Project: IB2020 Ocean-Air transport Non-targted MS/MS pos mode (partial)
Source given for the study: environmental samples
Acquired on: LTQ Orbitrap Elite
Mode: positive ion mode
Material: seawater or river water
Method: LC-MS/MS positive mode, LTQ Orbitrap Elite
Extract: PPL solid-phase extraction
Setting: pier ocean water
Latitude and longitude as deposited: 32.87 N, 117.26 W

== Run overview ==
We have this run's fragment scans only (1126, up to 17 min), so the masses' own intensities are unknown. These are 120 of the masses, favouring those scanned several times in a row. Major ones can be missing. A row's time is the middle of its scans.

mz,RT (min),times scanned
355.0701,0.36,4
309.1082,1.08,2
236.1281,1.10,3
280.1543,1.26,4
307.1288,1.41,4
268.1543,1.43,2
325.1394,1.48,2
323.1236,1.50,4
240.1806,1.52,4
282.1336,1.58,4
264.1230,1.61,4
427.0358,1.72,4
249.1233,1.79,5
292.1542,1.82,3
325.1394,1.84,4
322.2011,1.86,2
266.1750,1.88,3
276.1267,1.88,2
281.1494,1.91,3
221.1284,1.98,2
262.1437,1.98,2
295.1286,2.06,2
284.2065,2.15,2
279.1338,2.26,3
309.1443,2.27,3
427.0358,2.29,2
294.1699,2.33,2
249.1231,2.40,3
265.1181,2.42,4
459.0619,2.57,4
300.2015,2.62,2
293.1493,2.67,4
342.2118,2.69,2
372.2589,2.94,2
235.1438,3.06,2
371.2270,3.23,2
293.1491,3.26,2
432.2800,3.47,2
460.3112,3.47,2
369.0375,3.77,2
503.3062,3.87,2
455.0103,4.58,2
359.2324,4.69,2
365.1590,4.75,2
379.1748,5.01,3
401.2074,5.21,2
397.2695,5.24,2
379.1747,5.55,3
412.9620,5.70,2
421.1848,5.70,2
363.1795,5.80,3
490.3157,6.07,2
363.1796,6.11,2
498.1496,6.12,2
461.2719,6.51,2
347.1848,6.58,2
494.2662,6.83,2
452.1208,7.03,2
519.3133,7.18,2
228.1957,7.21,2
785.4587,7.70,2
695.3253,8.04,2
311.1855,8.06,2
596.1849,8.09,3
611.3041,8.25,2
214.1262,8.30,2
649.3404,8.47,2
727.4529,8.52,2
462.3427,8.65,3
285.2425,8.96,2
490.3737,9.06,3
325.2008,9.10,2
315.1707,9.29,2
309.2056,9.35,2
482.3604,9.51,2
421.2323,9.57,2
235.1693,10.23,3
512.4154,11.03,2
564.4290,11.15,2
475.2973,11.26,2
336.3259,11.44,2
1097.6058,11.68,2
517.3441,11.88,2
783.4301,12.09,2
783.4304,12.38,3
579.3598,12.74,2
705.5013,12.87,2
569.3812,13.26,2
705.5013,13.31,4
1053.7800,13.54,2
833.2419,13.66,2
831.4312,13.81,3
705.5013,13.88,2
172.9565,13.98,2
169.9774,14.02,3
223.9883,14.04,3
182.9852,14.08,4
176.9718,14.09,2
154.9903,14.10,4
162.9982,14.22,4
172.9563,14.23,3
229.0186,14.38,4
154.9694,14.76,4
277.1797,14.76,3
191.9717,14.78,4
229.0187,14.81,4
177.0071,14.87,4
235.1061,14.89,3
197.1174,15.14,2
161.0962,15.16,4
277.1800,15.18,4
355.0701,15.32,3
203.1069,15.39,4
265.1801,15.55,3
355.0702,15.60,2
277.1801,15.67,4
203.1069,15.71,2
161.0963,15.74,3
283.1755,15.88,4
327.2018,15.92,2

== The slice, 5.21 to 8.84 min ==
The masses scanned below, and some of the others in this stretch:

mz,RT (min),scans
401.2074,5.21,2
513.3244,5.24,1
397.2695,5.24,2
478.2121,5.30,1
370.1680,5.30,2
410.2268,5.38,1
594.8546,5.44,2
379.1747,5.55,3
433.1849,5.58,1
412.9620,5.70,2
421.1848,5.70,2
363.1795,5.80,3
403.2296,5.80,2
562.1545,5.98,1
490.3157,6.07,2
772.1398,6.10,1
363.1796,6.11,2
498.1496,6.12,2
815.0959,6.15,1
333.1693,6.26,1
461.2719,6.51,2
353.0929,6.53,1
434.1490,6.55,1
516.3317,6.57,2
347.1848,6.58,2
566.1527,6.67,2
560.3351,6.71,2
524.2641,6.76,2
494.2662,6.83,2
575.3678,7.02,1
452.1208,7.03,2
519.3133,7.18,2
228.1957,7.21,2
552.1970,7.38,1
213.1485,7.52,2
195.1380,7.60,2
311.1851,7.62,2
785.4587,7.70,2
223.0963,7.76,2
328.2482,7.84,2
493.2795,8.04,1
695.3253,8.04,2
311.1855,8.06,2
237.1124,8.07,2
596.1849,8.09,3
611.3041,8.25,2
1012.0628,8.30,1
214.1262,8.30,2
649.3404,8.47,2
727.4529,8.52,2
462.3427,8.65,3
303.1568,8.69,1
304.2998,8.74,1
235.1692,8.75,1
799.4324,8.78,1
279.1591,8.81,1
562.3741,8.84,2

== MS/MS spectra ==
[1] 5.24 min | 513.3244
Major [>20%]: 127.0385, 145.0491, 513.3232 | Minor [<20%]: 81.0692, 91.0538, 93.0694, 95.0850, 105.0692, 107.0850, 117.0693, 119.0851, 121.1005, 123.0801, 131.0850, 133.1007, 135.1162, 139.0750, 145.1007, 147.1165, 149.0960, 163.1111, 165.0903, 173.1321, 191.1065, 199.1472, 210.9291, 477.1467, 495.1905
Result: Tentative formulas, best first: C28H49O6S+, score 0.82. The first would be C28H48O6S as [M+H]+. Under C28H49O6S+: assigned product ions: 199.1472 C15H19+, 191.1065 C12H15O2+, 173.1321 C13H17+, 165.0903 C10H13O2+, 163.1111 C11H15O+, 149.0960 C10H13O+, 147.1165 C11H15+, 145.1007 C11H13+, 145.0491 C6H9O4+, 139.0750 C8H11O2+, 135.1162 C10H15+, 133.1007 C10H13+, 131.0850 C10H11+, 127.0385 C6H7O3+, 123.0801 C8H11O+, 121.1005 C9H13+, 119.0851 C9H11+, 117.0693 C9H9+, 107.0850 C8H11+, 105.0692 C8H9+, 95.0850 C7H11+, 93.0694 C7H9+, 91.0538 C7H7+, 81.0692 C6H9+.

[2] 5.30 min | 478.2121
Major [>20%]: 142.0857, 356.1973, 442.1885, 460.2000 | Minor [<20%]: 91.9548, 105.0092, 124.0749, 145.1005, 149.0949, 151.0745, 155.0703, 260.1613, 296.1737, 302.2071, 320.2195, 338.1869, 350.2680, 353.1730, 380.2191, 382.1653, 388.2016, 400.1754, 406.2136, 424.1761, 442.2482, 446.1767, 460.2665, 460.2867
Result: Losses from the precursor: H2O to 460.2000, 2 H2O to 442.1885. Fragments with one fitting formula: 142.0857 C7H12NO2+, 124.0749 C7H10NO+. Tentative formulas, best first: C23H38Cl2NO5+, score 0.10.

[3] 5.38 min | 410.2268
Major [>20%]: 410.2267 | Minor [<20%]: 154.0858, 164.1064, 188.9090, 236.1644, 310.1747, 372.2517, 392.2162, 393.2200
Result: Fragments with one fitting formula: 164.1064 C10H14NO+, 154.0858 C8H12NO2+.

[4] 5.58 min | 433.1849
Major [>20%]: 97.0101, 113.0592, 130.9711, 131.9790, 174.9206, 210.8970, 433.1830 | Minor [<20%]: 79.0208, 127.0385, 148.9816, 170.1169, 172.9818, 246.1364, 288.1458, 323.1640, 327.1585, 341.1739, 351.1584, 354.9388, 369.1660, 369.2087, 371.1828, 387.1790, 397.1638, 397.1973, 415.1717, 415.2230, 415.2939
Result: Best ion formula, uncertain: C23H29O8+. This scan alone may not settle the call.

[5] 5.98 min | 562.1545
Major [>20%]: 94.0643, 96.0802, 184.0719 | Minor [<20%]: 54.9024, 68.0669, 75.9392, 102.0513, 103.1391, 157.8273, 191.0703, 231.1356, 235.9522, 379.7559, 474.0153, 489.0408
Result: Fragments with one fitting formula: 96.0802 C6H10N+, 94.0643 C6H8N+.

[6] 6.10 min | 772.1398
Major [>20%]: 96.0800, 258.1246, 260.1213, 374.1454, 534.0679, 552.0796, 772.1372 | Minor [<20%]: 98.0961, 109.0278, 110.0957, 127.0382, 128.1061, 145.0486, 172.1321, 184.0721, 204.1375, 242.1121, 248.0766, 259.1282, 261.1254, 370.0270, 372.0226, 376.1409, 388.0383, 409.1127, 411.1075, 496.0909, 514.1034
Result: Fragments with one fitting formula: 172.1321 C9H18NO2+, 128.1061 C7H14NO+, 127.0382 C6H7O3+, 110.0957 C7H12N+, 109.0278 C6H5O2+, 98.0961 C6H12N+, 96.0800 C6H10N+.

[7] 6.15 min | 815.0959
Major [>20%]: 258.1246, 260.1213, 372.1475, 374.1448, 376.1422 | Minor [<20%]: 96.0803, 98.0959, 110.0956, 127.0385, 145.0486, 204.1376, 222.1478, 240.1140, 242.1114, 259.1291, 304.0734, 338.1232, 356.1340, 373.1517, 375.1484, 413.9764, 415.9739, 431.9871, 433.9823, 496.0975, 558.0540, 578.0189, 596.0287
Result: Fragments with one fitting formula: 127.0385 C6H7O3+, 96.0803 C6H10N+.

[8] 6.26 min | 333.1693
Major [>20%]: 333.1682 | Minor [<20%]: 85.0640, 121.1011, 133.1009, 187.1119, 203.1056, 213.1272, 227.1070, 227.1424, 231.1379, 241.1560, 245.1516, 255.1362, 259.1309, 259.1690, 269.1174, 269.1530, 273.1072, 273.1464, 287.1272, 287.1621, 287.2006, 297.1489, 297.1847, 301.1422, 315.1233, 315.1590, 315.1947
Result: The ion is C19H25O5+. (p = 1.00).
Peaks:
  m/z 333.1682 C19H25O5+ precursor
  m/z 301.1422 C18H21O4+ (loss of CH4O)
  m/z 287.1621 C18H23O3+ (loss of CH2O2)
  m/z 287.1272 C17H19O4+ (loss of C2H6O)
  m/z 273.1464 C17H21O3+ (loss of C2H4O2)
  m/z 269.1530 C18H21O2+ (loss of CH2O2 + H2O)
  m/z 259.1690 C17H23O2+ (loss of C2H2O3)
  m/z 259.1309 C16H19O3+ (loss of C3H6O2)
  m/z 255.1362 C17H19O2+ (loss of C2H6O3)
  m/z 231.1379 C15H19O2+ (loss of C4H6O3)
  m/z 227.1424 C16H19O+ (loss of C3H6O4)
  m/z 213.1272 C15H17O+ (loss of C4H8O4)
  m/z 203.1056 C13H15O2+ (loss of C6H10O3)
  m/z 187.1119 C13H15O+ (loss of C6H10O4)
  m/z 133.1009 C10H13+
  m/z 121.1011 C9H13+
  m/z 85.0640 C5H9O+

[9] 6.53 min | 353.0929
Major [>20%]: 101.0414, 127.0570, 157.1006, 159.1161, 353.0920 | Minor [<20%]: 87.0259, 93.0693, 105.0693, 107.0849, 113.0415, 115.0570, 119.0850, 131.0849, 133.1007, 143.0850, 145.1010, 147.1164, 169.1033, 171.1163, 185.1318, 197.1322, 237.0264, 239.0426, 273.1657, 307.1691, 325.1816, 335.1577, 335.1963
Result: Fragments with one fitting formula: 171.1163 C13H15+, 157.1006 C12H13+, 147.1164 C11H15+, 145.1010 C11H13+, 143.0850 C11H11+, 133.1007 C10H13+, 131.0849 C10H11+, 119.0850 C9H11+, 107.0849 C8H11+, 105.0693 C8H9+, 93.0693 C7H9+.

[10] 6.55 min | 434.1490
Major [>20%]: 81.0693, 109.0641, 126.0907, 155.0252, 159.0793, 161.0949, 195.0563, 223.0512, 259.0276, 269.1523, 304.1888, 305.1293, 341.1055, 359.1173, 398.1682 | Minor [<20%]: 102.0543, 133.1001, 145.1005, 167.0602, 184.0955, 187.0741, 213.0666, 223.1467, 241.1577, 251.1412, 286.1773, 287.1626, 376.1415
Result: Fragments with one fitting formula: 167.0602 C11H7N2+, 161.0949 C11H13O+, 159.0793 C11H11O+, 145.1005 C11H13+, 126.0907 C7H12NO+, 109.0641 C7H9O+, 102.0543 C4H8NO2+, 81.0693 C6H9+. Tentative formulas, best first: C19H24N5O5S+, score 0.38.

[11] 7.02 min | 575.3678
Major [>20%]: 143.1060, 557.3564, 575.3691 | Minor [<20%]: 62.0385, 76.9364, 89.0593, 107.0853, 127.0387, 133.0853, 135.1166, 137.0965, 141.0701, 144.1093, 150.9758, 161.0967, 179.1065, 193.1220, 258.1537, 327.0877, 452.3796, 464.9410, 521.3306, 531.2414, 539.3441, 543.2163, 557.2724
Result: Likely formula C32H50N2O7 ([M+H]+, ion C32H51N2O7+). This scan alone may not settle the call. (p = 0.73).
Peaks:
  m/z 575.3691 C32H51N2O7+ precursor
  m/z 557.3564 C32H49N2O6+ (loss of H2O)
  m/z 539.3441 C32H47N2O5+ (loss of 2 H2O)
  m/z 179.1065 C11H15O2+
  m/z 143.1060 C8H15O2+
  m/z 127.0387 C6H7O3+

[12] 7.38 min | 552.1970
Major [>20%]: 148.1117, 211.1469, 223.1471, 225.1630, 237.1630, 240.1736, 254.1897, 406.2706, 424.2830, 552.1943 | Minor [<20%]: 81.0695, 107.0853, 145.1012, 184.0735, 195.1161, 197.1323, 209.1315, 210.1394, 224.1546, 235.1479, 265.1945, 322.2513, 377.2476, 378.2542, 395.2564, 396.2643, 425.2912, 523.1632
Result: Fragments with one fitting formula: 148.1117 C10H14N+, 107.0853 C8H11+, 81.0695 C6H9+.

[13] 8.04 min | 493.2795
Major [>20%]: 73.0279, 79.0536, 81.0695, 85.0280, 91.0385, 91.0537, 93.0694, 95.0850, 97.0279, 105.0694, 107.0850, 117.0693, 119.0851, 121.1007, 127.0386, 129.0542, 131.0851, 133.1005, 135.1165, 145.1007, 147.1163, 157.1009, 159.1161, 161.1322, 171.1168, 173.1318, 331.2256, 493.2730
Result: Losses from the precursor: C6H10O5 to 331.2256. Tentative formulas, best first: C27H41O8+, score 0.89. Under C27H41O8+: peaks explained: 331.2256 C21H31O3+, 173.1318 C13H17+, 171.1168 C13H15+, 161.1322 C12H17+, 159.1161 C12H15+, 157.1009 C12H13+, 147.1163 C11H15+, 145.1007 C11H13+, 135.1165 C10H15+, 133.1005 C10H13+, 131.0851 C10H11+, 129.0542 C6H9O3+, 127.0386 C6H7O3+, 121.1007 C9H13+, 119.0851 C9H11+, 117.0693 C9H9+, 107.0850 C8H11+, 105.0694 C8H9+, 97.0279 C5H5O2+, 95.0850 C7H11+, 93.0694 C7H9+, 91.0537 C7H7+, 91.0385 C3H7O3+, 85.0280 C4H5O2+, 81.0695 C6H9+, 79.0536 C6H7+, 73.0279 C3H5O2+.

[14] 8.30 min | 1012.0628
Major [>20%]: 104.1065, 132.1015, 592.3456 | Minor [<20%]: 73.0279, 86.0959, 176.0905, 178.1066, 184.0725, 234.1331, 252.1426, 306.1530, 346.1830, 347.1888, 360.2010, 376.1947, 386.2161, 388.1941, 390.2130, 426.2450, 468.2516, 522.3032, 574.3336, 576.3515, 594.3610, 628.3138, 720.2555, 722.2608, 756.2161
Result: Fragments with one fitting formula: 132.1015 C6H14NO2+, 104.1065 C5H14NO+. Possible markers: 104.1065 (choline).

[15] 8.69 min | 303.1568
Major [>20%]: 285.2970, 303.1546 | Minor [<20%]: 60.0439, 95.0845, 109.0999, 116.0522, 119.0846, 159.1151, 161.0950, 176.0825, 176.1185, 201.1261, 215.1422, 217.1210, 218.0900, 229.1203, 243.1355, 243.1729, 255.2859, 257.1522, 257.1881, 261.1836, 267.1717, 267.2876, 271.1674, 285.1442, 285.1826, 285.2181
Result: Best ion formula, uncertain: C16H24NaO4+. This ion alone may not settle the call.

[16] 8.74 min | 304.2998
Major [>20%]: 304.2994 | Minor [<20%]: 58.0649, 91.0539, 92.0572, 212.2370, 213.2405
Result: [M]+ of C21H38N: Benzododecinium, CCCCCCCCCCCC[N+](C)(C)Cc1ccccc1, or an isomer much like it. (p = 0.93). Likely class: Benzene and substituted derivatives.
Peaks:
  m/z 304.2994 C21H38N+ precursor
  m/z 212.2370 C14H30N+ (loss of C7H8)
  m/z 91.0539 C7H7+
  m/z 58.0649 C3H8N+

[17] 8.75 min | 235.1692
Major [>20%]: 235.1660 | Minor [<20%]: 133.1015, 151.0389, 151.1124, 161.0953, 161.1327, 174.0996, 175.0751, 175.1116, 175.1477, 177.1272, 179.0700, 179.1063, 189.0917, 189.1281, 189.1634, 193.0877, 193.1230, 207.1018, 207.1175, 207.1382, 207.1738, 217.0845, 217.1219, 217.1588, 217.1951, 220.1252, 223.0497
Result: The ion is C15H23O2+.

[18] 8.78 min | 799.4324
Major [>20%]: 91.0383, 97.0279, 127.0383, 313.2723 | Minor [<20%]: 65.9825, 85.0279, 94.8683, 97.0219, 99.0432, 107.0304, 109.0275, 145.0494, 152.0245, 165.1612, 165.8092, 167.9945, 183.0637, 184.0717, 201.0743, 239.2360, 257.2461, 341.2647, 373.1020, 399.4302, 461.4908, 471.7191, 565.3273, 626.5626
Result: Fragments with one fitting formula: 145.0494 C6H9O4+, 127.0383 C6H7O3+, 109.0275 C6H5O2+, 99.0432 C5H7O2+, 97.0279 C5H5O2+, 91.0383 C3H7O3+, 85.0279 C4H5O2+.

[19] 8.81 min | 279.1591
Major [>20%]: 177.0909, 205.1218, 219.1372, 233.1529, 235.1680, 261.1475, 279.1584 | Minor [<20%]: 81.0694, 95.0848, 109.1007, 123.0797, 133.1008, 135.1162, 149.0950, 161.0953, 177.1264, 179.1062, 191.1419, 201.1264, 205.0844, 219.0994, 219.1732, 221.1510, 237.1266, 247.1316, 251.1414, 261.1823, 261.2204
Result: The ion is C16H23O4+. (p = 0.99).
Peaks:
  m/z 279.1584 C16H23O4+ precursor
  m/z 261.1475 C16H21O3+ (loss of H2O)
  m/z 247.1316 C15H19O3+ (loss of CH4O)
  m/z 235.1680 C15H23O2+ (loss of CO2)
  m/z 233.1529 C15H21O2+ (loss of CH2O2)
  m/z 219.1372 C14H19O2+ (loss of C2H4O2)
  m/z 205.1218 C13H17O2+ (loss of C3H6O2)
  m/z 205.0844 C12H13O3+ (loss of C4H10O)
  m/z 201.1264 C14H17O+ (loss of C2H6O3)
  m/z 191.1419 C13H19O+ (loss of C3H4O3)
  m/z 179.1062 C11H15O2+ (loss of C5H8O2)
  m/z 177.1264 C12H17O+ (loss of C4H6O3)
  m/z 177.0909 C11H13O2+ (loss of C5H10O2)
  m/z 161.0953 C11H13O+ (loss of C5H10O3)
  m/z 149.0950 C10H13O+ (loss of C6H10O3)
  m/z 135.1162 C10H15+ (loss of C6H8O4)
  m/z 133.1008 C10H13+ (loss of C6H10O4)
  m/z 123.0797 C8H11O+ (loss of C8H12O3)
  m/z 109.1007 C8H13+ (loss of C8H10O4)
  m/z 95.0848 C7H11+ (loss of C9H12O4)
  m/z 81.0694 C6H9+ (loss of C10H14O4)

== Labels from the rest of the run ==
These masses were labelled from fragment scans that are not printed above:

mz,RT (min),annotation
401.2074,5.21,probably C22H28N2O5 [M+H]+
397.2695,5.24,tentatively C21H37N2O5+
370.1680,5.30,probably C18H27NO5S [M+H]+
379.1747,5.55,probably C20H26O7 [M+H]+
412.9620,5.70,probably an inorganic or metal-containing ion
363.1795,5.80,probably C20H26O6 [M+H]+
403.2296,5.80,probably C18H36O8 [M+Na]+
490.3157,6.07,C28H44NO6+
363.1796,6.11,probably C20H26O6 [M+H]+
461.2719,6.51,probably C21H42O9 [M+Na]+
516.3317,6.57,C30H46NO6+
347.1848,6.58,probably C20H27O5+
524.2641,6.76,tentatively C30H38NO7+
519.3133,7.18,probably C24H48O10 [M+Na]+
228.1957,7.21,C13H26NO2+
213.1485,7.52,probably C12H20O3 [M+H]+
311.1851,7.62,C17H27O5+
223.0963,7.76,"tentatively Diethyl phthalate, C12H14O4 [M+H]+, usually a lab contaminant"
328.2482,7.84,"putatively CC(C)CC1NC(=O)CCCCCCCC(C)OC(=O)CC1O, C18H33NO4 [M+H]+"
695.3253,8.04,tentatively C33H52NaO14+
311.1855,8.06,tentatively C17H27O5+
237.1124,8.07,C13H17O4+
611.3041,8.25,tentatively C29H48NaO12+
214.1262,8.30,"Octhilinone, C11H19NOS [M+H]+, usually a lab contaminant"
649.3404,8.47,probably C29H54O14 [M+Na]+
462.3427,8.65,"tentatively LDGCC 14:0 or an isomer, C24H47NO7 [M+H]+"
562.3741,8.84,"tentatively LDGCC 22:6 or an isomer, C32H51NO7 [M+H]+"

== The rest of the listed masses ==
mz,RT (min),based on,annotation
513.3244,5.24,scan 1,unassigned
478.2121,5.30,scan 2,unassigned
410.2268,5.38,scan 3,unassigned
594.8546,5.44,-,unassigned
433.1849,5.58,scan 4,tentatively C23H29O8+
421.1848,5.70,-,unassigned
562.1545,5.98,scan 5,unassigned
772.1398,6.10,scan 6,unassigned
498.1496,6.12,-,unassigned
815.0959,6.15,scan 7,unassigned
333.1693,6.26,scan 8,C19H25O5+
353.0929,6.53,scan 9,unassigned
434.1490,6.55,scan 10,unassigned
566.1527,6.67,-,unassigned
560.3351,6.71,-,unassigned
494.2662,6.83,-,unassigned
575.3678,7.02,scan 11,probably C32H50N2O7 [M+H]+
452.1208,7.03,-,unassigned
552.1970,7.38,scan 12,unassigned
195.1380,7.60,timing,probably [M+H-H2O]+ of the molecule that gives 213.1485 (C12H20O3)
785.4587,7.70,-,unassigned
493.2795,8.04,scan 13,unassigned
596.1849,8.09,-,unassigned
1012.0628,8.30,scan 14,unassigned
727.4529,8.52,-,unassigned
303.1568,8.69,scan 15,tentatively C16H24NaO4+
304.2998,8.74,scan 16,"Benzododecinium or an isomer, C21H38N [M]+, usually a lab contaminant"
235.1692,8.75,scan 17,probably C15H23O2+
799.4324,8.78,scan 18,unassigned
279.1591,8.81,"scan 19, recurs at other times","C16H23O4+ (perhaps background, or a peak's tail)"

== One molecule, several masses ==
- At 7.52 min, 2 masses probably come from one molecule, C12H20O3: 213.1485 [M+H]+ and 195.1380 [M+H-H2O]+.